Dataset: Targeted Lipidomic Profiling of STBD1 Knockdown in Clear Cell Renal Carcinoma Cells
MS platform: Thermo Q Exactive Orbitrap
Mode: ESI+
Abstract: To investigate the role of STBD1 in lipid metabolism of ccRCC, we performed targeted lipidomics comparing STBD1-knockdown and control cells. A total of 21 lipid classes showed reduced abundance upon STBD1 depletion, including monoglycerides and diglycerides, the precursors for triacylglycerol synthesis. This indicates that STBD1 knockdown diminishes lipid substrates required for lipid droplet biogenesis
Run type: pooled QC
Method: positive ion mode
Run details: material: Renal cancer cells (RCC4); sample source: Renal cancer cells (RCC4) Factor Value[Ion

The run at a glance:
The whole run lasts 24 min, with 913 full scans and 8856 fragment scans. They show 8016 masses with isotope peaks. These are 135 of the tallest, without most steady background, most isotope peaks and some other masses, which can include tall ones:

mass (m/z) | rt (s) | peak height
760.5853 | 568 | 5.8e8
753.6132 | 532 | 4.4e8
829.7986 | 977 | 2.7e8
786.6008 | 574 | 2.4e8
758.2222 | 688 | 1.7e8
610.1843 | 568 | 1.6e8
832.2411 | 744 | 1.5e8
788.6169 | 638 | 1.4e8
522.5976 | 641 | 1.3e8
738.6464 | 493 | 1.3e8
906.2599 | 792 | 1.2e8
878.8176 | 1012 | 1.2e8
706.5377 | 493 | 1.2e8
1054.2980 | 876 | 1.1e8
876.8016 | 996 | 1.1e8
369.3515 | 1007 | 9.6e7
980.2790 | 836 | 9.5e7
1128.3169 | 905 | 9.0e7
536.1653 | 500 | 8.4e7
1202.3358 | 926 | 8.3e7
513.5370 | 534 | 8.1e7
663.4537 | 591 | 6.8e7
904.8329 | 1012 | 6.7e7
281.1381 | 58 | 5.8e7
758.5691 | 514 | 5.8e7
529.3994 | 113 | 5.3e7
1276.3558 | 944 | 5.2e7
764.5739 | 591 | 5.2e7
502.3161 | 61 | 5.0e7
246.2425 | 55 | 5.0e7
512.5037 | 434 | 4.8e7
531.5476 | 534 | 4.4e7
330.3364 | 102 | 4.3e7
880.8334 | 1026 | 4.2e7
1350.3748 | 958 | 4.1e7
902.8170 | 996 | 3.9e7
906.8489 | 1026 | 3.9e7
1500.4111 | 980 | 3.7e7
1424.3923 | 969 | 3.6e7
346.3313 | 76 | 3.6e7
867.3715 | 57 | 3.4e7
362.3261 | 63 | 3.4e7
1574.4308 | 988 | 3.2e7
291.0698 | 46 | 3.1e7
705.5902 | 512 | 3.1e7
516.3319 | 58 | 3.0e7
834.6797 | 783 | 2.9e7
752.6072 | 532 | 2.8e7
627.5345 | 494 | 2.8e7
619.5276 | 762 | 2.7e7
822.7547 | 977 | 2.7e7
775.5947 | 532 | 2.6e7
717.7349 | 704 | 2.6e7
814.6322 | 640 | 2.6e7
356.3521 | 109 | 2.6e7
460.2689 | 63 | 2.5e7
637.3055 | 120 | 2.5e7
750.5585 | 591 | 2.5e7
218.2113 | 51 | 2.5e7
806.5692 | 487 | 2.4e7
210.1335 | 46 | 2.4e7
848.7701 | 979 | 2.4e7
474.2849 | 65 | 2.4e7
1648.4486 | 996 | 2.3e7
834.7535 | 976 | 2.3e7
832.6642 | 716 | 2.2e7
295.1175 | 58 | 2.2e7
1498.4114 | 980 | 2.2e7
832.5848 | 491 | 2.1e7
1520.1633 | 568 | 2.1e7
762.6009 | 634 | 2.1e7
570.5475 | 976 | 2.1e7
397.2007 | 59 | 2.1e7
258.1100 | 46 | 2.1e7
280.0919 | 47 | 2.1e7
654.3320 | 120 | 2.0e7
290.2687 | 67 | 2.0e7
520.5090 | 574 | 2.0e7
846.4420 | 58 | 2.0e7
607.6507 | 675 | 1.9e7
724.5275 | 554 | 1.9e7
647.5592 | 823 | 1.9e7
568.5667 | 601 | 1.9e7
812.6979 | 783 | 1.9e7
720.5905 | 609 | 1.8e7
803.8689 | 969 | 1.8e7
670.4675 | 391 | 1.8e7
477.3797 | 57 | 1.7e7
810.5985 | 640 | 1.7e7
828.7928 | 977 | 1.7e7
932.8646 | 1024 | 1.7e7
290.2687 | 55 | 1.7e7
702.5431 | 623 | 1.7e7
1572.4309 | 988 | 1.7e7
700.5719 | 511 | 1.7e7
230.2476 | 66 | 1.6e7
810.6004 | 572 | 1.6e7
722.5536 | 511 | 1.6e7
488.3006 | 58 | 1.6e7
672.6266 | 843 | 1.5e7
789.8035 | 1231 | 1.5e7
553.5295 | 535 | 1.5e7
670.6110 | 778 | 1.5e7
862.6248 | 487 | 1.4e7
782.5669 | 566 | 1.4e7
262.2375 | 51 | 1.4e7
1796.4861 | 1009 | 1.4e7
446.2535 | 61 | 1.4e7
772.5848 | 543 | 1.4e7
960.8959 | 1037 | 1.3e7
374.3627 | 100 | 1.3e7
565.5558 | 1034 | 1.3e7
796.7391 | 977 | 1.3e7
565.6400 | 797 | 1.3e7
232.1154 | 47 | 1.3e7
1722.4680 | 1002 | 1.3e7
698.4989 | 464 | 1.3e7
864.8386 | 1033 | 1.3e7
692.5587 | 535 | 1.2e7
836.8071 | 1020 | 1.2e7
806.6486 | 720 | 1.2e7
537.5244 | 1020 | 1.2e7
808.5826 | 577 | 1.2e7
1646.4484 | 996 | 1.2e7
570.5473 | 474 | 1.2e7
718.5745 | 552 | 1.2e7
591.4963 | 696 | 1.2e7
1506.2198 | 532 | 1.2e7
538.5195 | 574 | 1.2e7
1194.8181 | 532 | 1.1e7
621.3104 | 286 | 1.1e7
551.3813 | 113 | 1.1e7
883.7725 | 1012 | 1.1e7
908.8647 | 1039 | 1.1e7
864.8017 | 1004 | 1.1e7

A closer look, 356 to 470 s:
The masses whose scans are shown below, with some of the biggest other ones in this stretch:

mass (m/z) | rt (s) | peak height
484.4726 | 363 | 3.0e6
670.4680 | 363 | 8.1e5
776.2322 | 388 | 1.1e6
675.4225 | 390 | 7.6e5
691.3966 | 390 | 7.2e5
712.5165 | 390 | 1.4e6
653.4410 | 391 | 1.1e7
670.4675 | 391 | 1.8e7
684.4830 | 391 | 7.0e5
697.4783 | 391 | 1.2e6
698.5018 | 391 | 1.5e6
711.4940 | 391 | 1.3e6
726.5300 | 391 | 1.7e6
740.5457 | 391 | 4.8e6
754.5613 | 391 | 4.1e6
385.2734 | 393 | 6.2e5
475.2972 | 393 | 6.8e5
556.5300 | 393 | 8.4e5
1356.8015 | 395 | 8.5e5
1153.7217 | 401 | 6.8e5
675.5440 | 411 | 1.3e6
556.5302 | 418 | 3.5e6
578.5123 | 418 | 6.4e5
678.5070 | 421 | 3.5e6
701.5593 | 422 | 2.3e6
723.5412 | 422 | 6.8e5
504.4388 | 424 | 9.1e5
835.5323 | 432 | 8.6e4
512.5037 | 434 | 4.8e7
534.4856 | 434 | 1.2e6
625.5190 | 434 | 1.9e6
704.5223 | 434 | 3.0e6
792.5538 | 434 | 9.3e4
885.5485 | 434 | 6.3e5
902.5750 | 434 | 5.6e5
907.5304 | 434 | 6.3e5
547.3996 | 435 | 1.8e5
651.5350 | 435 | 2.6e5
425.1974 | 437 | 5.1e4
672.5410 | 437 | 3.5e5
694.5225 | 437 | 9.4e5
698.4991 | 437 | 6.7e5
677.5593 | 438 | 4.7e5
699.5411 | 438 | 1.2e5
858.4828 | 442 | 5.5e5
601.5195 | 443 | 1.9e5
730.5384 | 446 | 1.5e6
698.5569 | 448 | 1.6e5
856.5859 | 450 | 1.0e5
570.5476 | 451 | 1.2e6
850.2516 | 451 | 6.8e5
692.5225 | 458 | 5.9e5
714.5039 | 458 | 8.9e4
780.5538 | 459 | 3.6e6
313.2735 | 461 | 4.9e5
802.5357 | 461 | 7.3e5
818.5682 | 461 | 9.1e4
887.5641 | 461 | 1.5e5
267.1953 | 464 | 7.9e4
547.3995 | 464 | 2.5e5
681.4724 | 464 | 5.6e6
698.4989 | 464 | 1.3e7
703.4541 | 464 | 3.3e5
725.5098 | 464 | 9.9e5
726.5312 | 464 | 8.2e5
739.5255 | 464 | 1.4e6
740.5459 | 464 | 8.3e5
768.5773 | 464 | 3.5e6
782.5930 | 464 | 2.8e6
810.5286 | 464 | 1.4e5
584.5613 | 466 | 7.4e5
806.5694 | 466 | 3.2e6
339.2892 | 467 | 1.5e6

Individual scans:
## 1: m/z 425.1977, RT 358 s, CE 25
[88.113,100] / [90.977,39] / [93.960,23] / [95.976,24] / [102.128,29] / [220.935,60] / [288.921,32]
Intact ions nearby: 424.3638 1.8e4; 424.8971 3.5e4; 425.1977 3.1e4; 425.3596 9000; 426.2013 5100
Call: By mass alone: 102.128 C6H16N+, 88.113 C5H14N+. The spectrum may be mixed.

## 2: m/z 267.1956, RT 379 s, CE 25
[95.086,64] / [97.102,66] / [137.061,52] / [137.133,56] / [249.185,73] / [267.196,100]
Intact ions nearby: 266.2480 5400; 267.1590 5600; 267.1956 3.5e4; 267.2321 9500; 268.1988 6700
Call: Composition C16H27O3+; not identified further. (p = 0.98).
Chance of each structure for C16H26O3 [M+H]+: 3-[(E)-dodec-2-enyl]oxolane-2,5-dione, CCCCCCCCCC=CCC1CC(=O)OC1=O 0.12 | 3-[(E,6R)-dodec-7-en-6-yl]oxolane-2,5-dione, CCCCC=CC(CCCCC)C1CC(=O)OC1=O 0.09 | 3-[(E)-10-methylundec-1-enyl]oxolane-2,5-dione, CC(C)CCCCCCCC=CC1CC(=O)OC1=O 0.09 | 3-dodec-1-en-2-yloxolane-2,5-dione, C=C(CCCCCCCCCC)C1CC(=O)OC1=O 0.05 | not listed 0.65
Assigned peaks: 95.086 C7H11+ | 97.102 C7H13+ | 137.061 C8H9O2+ | 137.133 C10H17+ | 267.196 C16H27O3+ precursor

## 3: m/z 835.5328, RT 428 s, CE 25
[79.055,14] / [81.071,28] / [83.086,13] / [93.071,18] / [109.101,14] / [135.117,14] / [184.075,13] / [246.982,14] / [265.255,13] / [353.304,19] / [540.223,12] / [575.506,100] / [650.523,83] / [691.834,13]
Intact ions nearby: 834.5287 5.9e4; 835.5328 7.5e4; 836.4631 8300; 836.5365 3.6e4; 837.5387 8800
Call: C43H80O13P+; most likely C43H79O13P as [M+H]+. No structure assigned. (p = 0.99).
Assigned peaks: 79.055 C6H7+ | 81.071 C6H9+ | 83.086 C6H11+ | 93.071 C7H9+ | 109.101 C8H13+ | 135.117 C10H15+ | 265.255 C18H33O+ | 575.506 C37H67O4+

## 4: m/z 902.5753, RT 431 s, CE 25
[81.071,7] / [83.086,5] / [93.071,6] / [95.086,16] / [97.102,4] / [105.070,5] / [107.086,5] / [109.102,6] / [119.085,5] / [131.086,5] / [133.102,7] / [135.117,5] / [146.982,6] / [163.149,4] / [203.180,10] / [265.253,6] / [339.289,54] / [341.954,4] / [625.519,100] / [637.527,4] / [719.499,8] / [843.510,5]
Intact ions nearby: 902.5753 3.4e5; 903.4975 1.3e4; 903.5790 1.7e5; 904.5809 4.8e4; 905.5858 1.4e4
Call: C47H85NO13P+; most likely C47H81O13P as [M+NH4]+. No structure assigned. (p = 0.92).
Assigned peaks: 81.071 C6H9+ | 83.086 C6H11+ | 93.071 C7H9+ | 95.086 C7H11+ | 97.102 C7H13+ | 105.070 C8H9+ | 107.086 C8H11+ | 109.102 C8H13+ | 119.085 C9H11+ | 131.086 C10H11+ | 133.102 C10H13+ | 135.117 C10H15+ | 163.149 C12H19+ | 203.180 C15H23+ | 625.519 C34H74O7P+ | 637.527 C35H73O9+

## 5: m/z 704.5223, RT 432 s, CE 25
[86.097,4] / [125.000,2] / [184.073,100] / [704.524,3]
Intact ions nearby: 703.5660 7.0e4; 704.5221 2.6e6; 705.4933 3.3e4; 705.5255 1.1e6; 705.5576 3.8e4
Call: [M+H]+ of PC 30:1, C38H74NO8P. (p = 0.99).
Assigned peaks: 184.073 C5H15NO4P+ | 704.524 C38H75NO8P+ precursor

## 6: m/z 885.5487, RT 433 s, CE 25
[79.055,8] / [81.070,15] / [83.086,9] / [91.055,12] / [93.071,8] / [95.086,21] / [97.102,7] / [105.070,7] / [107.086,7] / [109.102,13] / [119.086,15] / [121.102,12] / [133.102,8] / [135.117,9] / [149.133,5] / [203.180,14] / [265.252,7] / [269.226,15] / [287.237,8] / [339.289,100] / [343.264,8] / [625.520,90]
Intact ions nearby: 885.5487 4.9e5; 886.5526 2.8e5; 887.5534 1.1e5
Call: Comes out with scan 4, and the two masses fit one molecule, C47H81O13P, as [M+NH4]+ there and [M+H]+ here. So this ion is probably C47H82O13P+.
Assigned peaks: 79.055 C6H7+ | 81.070 C6H9+ | 83.086 C6H11+ | 91.055 C7H7+ | 93.071 C7H9+ | 95.086 C7H11+ | 97.102 C7H13+ | 105.070 C8H9+ | 107.086 C8H11+ | 109.102 C8H13+ | 119.086 C9H11+ | 121.102 C9H13+ | 133.102 C10H13+ | 135.117 C10H15+ | 149.133 C11H17+ | 203.180 C15H23+ | 343.264 C23H35O2+

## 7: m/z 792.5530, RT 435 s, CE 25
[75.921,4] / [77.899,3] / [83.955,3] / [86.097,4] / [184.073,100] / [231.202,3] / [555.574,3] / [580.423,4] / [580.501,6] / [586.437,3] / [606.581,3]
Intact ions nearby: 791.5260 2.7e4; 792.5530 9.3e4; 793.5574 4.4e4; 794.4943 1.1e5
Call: Tentative composition C45H79NO8P+. (p = 0.85).
Assigned peaks: 86.097 C5H12N+ | 184.073 C5H15NO4P+

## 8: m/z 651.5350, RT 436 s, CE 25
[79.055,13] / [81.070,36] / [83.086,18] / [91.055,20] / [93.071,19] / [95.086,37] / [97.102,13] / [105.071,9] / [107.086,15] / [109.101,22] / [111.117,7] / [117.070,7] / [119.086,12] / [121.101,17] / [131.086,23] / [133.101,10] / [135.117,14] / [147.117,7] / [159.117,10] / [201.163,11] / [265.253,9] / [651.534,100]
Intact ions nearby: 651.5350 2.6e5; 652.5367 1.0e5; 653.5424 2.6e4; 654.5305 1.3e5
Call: Formula only (level 4): ion C43H71O4+; adduct uncertain.
Assigned peaks: 79.055 C6H7+ | 81.070 C6H9+ | 83.086 C6H11+ | 91.055 C7H7+ | 93.071 C7H9+ | 95.086 C7H11+ | 97.102 C7H13+ | 105.071 C8H9+ | 107.086 C8H11+ | 109.101 C8H13+ | 111.117 C8H15+ | 117.070 C9H9+ | 119.086 C9H11+ | 121.101 C9H13+ | 131.086 C10H11+ | 133.101 C10H13+ | 135.117 C10H15+ | 147.117 C11H15+ | 159.117 C12H15+ | 265.253 C18H33O+ | 651.534 C43H71O4+ precursor

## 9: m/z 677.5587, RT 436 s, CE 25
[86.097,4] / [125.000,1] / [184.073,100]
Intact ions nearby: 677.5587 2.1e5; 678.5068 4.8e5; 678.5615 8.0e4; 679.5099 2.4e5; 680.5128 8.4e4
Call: C37H78N2O6P+; most likely C37H77N2O6P as [M+H]+. No structure assigned. (p = 0.93).
Assigned peaks: 184.073 C5H15NO4P+

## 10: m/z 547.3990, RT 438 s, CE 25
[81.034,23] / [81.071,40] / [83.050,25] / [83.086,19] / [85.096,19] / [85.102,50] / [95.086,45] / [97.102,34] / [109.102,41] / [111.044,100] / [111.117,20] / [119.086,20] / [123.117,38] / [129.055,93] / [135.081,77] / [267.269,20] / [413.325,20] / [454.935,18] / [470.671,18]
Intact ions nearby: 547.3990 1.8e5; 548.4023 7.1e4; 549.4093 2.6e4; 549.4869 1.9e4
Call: Composition C33H55O6+; not identified further. (p = 0.94).
Assigned peaks: 81.034 C5H5O+ | 81.071 C6H9+ | 83.050 C5H7O+ | 83.086 C6H11+ | 85.102 C6H13+ | 95.086 C7H11+ | 97.102 C7H13+ | 109.102 C8H13+ | 111.044 C6H7O2+ | 111.117 C8H15+ | 119.086 C9H11+ | 123.117 C9H15+ | 129.055 C6H9O3+ | 135.081 C9H11O+ | 267.269 C18H35O+

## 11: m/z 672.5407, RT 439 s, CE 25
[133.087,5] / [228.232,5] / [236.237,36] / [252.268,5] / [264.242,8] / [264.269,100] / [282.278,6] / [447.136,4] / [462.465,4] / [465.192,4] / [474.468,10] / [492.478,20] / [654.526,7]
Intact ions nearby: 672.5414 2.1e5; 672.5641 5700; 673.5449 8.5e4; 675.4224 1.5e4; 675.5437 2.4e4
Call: Level 3: HexCer 32:1;O2 | C38H73NO8 | [M+H]+.
Assigned peaks: 228.232 C14H30NO+ | 236.237 C16H30N+ | 474.468 C32H60NO+ | 492.478 C32H62NO2+

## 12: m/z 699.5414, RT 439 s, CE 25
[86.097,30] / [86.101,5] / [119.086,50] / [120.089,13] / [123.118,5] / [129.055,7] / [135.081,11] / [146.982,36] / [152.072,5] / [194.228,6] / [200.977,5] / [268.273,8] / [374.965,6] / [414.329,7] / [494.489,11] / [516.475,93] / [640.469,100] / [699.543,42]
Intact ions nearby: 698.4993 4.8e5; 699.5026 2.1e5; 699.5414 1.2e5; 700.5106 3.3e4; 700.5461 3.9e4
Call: Appears at about the same time as scan 9, and the two masses fit one molecule, C37H77N2O6P, as [M+H]+ there and [M+Na]+ here. [M+Na]+ of SM 32:0;O2, C37H77N2O6P. (p = 0.91).
Assigned peaks: 86.097 C5H12N+ | 119.086 C9H11+ | 123.118 C9H15+ | 129.055 C6H9O3+ | 135.081 C9H11O+ | 146.982 C2H5NaO4P+ | 152.072 C8H10NO2+ | 640.469 C34H68NNaO6P+ | 699.543 C37H77N2NaO6P+ precursor

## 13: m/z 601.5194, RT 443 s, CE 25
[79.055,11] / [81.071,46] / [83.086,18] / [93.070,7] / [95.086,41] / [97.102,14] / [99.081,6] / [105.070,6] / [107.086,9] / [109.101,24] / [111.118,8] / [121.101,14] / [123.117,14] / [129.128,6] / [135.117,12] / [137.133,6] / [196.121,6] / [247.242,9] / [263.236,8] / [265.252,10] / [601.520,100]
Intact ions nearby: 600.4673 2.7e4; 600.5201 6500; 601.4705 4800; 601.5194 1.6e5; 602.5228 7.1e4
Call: C39H69O4+; most likely C39H70O5 as [M+H-H2O]+. No structure assigned. (p = 0.93). Class: Glycerolipids.
Assigned peaks: 79.055 C6H7+ | 81.071 C6H9+ | 83.086 C6H11+ | 93.070 C7H9+ | 95.086 C7H11+ | 97.102 C7H13+ | 99.081 C6H11O+ | 105.070 C8H9+ | 107.086 C8H11+ | 109.101 C8H13+ | 111.118 C8H15+ | 121.101 C9H13+ | 123.117 C9H15+ | 129.128 C8H17O+ | 135.117 C10H15+ | 137.133 C10H17+ | 601.520 C39H69O4+ precursor

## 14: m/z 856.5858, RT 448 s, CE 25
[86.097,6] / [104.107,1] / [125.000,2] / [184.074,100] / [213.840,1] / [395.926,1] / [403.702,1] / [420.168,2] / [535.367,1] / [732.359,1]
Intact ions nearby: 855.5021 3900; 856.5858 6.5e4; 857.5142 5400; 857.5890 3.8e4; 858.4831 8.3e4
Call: PC 42:9, C50H82NO8P, [M+H]+; phosphatidylcholine by its class-specific fragments.
Assigned peaks: 86.097 C5H12N+ | 184.074 C5H15NO4P+

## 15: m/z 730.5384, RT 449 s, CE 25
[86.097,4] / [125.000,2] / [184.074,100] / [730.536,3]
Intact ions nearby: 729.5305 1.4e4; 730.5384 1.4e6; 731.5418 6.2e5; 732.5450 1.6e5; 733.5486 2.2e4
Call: Composition C40H77NO8P+; not identified further. (p = 1.00). Class: Glycerophospholipids.
Assigned peaks: 86.097 C5H12N+ | 184.074 C5H15NO4P+ | 730.536 C40H77NO8P+ precursor

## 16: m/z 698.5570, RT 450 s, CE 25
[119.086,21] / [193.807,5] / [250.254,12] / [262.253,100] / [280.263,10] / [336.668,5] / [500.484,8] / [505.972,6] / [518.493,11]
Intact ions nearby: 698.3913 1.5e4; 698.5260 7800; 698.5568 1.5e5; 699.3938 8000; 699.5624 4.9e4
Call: A weak lead: HexCer 34:2;O2, C40H75NO8, [M+H]+. (p = 0.61).
Assigned peaks: 119.086 C9H11+ | 250.254 C17H32N+ | 262.253 C18H32N+ | 500.484 C34H62NO+

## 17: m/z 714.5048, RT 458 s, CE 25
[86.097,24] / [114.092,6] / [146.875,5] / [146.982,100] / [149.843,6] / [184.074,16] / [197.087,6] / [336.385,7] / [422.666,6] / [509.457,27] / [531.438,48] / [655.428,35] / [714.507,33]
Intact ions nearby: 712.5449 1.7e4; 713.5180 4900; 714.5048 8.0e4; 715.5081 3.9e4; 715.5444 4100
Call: C37H74NNaO8P+; most likely C37H74NO8P as [M+Na]+. No structure assigned. (p = 0.96). Class: Glycerophospholipids.
Assigned peaks: 86.097 C5H12N+ | 114.092 C6H12NO+ | 146.982 C2H5NaO4P+ | 714.507 C37H74NNaO8P+ precursor

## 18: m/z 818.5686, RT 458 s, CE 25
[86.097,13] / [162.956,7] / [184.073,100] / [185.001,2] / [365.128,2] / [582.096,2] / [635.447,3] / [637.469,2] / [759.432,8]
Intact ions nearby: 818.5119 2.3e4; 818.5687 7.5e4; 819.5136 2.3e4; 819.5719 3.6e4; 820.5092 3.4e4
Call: Composition C47H81NO8P+; not identified further. (p = 0.94). Class: Glycerophospholipids.
Assigned peaks: 86.097 C5H12N+ | 184.073 C5H15NO4P+

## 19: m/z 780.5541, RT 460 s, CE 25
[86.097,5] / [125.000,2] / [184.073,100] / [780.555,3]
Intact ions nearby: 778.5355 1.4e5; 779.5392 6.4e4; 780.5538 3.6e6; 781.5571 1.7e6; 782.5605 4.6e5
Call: C44H79NO8P+; most likely C44H78NO8P as [M+H]+. No structure assigned. (p = 1.00).
Assigned peaks: 86.097 C5H12N+ | 184.073 C5H15NO4P+ | 780.555 C44H79NO8P+ precursor

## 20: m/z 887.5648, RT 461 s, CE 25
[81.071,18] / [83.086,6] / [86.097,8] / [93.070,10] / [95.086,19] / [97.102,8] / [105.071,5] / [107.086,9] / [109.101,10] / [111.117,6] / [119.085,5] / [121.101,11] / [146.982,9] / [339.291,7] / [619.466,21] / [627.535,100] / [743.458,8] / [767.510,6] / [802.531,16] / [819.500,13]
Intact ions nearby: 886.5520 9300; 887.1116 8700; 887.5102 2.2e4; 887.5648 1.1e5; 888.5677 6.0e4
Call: C47H84O13P+; most likely C47H83O13P as [M+H]+. No structure assigned. (p = 1.00).
Assigned peaks: 81.071 C6H9+ | 83.086 C6H11+ | 93.070 C7H9+ | 95.086 C7H11+ | 97.102 C7H13+ | 105.071 C8H9+ | 107.086 C8H11+ | 109.101 C8H13+ | 111.117 C8H15+ | 121.101 C9H13+ | 339.291 C21H39O3+ | 627.535 C41H71O4+ | 767.510 C39H76O12P+

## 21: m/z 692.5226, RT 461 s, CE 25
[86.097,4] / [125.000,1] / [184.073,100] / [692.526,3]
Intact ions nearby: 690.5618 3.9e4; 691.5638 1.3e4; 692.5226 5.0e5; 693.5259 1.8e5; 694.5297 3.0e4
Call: Elutes with scan 17, and together they fit one molecule, C37H74NO8P, as [M+Na]+ there and [M+H]+ here. [M+H]+ of PC 29:0, C37H74NO8P. (p = 0.97).
Assigned peaks: 184.073 C5H15NO4P+ | 692.526 C37H75NO8P+ precursor

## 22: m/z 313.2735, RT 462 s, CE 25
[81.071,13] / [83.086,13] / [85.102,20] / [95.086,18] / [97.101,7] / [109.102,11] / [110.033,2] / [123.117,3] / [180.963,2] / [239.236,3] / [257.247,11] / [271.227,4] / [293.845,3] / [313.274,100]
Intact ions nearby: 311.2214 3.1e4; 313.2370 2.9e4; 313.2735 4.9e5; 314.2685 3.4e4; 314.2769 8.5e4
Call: Composition C19H37O3+; not identified further. May be an in-source fragment. (p = 1.00).
Assigned peaks: 81.071 C6H9+ | 83.086 C6H11+ | 85.102 C6H13+ | 95.086 C7H11+ | 97.101 C7H13+ | 109.102 C8H13+ | 123.117 C9H15+ | 271.227 C16H31O3+ | 313.274 C19H37O3+ precursor

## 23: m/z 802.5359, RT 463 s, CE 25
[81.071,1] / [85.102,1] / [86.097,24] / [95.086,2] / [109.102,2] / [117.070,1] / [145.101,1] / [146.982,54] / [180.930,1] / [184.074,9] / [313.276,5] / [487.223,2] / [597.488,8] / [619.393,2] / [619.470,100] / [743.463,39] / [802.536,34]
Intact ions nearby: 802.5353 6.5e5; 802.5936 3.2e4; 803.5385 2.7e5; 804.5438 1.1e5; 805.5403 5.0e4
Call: Appears at about the same time as scan 19, and together they fit one molecule, C44H78NO8P, as [M+H]+ there and [M+Na]+ here. The ion is then C44H78NNaO8P+.
Assigned peaks: 86.097 C5H12N+ | 146.982 C2H5NaO4P+ | 313.276 C19H37O3+ | 619.470 C32H69NaO7P+ | 802.536 C44H78NNaO8P+ precursor

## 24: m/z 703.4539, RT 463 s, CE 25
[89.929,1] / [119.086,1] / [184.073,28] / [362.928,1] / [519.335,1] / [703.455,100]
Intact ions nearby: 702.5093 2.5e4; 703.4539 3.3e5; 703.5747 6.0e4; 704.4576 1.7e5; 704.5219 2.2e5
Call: Candidate ion formulas, none certain: C42H64NaO7+, score 0.17.

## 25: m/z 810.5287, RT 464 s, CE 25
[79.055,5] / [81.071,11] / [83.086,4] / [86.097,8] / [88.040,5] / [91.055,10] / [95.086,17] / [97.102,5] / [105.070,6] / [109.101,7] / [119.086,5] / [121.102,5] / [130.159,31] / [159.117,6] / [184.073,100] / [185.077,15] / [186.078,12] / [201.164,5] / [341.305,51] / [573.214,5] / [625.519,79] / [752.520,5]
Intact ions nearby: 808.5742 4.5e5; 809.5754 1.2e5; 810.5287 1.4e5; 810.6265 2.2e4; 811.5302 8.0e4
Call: phosphatidylserine; PS 38:5; C44H76NO10P; [M+H]+.
Assigned peaks: 79.055 C6H7+ | 81.071 C6H9+ | 83.086 C6H11+ | 88.040 C3H6NO2+ | 91.055 C7H7+ | 95.086 C7H11+ | 97.102 C7H13+ | 105.070 C8H9+ | 109.101 C8H13+ | 119.086 C9H11+ | 121.102 C9H13+ | 130.159 C8H20N+ | 159.117 C12H15+

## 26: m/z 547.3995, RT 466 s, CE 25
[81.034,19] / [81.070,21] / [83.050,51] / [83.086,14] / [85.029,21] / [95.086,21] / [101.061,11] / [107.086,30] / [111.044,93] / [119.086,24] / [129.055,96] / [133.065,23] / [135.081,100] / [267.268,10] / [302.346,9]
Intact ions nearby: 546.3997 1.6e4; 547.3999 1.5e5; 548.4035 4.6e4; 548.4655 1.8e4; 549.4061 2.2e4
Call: Composition C33H55O6+; not identified further. (p = 0.94).
Assigned peaks: 81.034 C5H5O+ | 81.070 C6H9+ | 83.050 C5H7O+ | 83.086 C6H11+ | 85.029 C4H5O2+ | 95.086 C7H11+ | 101.061 C5H9O2+ | 107.086 C8H11+ | 111.044 C6H7O2+ | 119.086 C9H11+ | 129.055 C6H9O3+ | 133.065 C9H9O+ | 135.081 C9H11O+

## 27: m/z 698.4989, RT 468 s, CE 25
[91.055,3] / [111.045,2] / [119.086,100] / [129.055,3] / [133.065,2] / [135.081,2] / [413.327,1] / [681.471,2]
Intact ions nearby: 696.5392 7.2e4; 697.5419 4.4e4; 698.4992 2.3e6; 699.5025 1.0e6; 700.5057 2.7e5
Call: Tentative composition C42H68NO7+. (p = 0.72).
Assigned peaks: 119.086 C9H11+

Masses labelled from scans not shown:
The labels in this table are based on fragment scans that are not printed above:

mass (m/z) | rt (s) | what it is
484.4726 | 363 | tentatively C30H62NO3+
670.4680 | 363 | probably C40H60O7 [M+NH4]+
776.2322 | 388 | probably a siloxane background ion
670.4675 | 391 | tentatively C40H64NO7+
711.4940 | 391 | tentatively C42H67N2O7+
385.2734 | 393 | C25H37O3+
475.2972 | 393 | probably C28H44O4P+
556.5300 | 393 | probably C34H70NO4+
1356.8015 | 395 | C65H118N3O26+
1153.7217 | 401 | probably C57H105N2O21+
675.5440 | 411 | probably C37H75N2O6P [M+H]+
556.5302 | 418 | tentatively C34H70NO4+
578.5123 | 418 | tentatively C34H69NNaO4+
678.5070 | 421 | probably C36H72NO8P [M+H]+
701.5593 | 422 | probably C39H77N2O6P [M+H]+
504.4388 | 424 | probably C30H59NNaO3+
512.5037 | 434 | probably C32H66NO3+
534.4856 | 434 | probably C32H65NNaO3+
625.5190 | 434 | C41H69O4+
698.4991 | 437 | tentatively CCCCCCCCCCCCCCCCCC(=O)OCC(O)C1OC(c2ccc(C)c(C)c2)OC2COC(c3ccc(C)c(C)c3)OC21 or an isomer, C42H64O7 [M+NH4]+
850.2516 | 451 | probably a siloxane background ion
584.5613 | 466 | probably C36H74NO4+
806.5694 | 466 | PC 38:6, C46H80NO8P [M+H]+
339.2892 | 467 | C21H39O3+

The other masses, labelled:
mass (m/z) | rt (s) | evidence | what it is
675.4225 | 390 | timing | probably [M+Na]+ of the molecule that gives 670.4675 (tentatively C40H60O7)
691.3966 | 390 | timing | probably [M+K]+ of the molecule that gives 670.4675 (tentatively C40H60O7)
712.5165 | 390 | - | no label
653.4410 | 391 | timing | probably [M+H]+ of the molecule that gives 670.4675 (tentatively C40H60O7)
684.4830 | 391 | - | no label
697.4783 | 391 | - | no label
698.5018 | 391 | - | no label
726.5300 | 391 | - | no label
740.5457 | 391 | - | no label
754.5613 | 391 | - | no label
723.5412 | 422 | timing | probably [M+Na]+ of the molecule that gives 701.5593 (C39H77N2O6P)
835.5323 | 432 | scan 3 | probably C43H79O13P [M+H]+
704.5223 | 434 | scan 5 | PC 30:1, C38H74NO8P [M+H]+
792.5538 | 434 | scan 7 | tentatively C45H79NO8P+
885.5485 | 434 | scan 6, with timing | probably [M+H]+ of the molecule that gives 902.5750 (C47H81O13P)
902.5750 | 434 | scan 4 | probably C47H81O13P [M+NH4]+
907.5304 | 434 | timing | probably [M+Na]+ of the molecule that gives 902.5750 (C47H81O13P)
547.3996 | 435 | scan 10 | C33H55O6+
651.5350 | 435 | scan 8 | C43H71O4+
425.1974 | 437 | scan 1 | no label
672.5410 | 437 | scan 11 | HexCer 32:1;O2, C38H73NO8 [M+H]+
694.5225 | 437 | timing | probably [M+Na]+ of the molecule that gives 672.5410 (HexCer 32:1;O2)
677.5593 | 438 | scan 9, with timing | probably [M+H]+ of the molecule that gives 699.5411 (SM 32:0;O2)
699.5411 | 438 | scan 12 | SM 32:0;O2, C37H77N2O6P [M+Na]+
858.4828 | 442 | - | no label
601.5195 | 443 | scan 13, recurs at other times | probably C39H70O5 [M+H-H2O]+ (perhaps background, or a peak's tail)
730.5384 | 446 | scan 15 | C40H77NO8P+
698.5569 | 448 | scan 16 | tentatively HexCer 34:2;O2, C40H75NO8 [M+H]+
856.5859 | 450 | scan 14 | PC 42:9, C50H82NO8P [M+H]+
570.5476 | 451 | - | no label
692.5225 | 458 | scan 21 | PC 29:0, C37H74NO8P [M+H]+
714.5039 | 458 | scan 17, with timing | probably [M+Na]+ of the molecule that gives 692.5225 (PC 29:0)
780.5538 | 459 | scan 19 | probably C44H78NO8P [M+H]+
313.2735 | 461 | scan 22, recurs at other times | C19H37O3+ (perhaps background, or a peak's tail)
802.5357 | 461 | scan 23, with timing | probably [M+Na]+ of the molecule that gives 780.5538 (C44H78NO8P)
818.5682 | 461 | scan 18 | C47H81NO8P+
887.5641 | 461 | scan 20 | probably C47H83O13P [M+H]+
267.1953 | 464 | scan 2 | C16H27O3+
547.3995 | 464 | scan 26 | C33H55O6+
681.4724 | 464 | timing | probably [M+H]+ of the molecule that gives 698.4989 (tentatively C42H64O7)
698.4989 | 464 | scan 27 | tentatively C42H68NO7+, which with 681.4724 and 703.4541 fits [M+NH4]+ of C42H64O7
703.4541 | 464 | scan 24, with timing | probably [M+Na]+ of the molecule that gives 698.4989 (tentatively C42H64O7)
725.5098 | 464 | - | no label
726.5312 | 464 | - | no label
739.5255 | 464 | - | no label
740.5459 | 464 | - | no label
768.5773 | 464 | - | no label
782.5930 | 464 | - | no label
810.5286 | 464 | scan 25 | PS 38:5, C44H76NO10P [M+H]+

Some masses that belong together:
- At 391 s, 4 masses probably come from one molecule, C40H60O7: 670.4675 [M+NH4]+, 653.4410 [M+H]+, 675.4225 [M+Na]+ and 691.3966 [M+K]+.
- At 422 s, 2 masses probably come from one molecule, C39H77N2O6P: 701.5593 [M+H]+ and 723.5412 [M+Na]+.
- At 434 s, 3 masses probably come from one molecule, C47H81O13P: 902.5750 [M+NH4]+, 885.5485 [M+H]+ and 907.5304 [M+Na]+.
- At 437 s, 2 masses probably come from one molecule, HexCer 32:1;O2 (C38H73NO8): 672.5410 [M+H]+ and 694.5225 [M+Na]+.
- At 438 s, 2 masses probably come from one molecule, SM 32:0;O2 (C37H77N2O6P): 699.5411 [M+Na]+ and 677.5593 [M+H]+.
- At 458 s, 2 masses probably come from one molecule, PC 29:0 (C37H74NO8P): 692.5225 [M+H]+ and 714.5039 [M+Na]+.
- At 459 s, 2 masses probably come from one molecule, C44H78NO8P: 780.5538 [M+H]+ and 802.5357 [M+Na]+.
- At 464 s, 3 masses probably come from one molecule, C42H64O7: 698.4989 [M+NH4]+, 681.4724 [M+H]+ and 703.4541 [M+Na]+.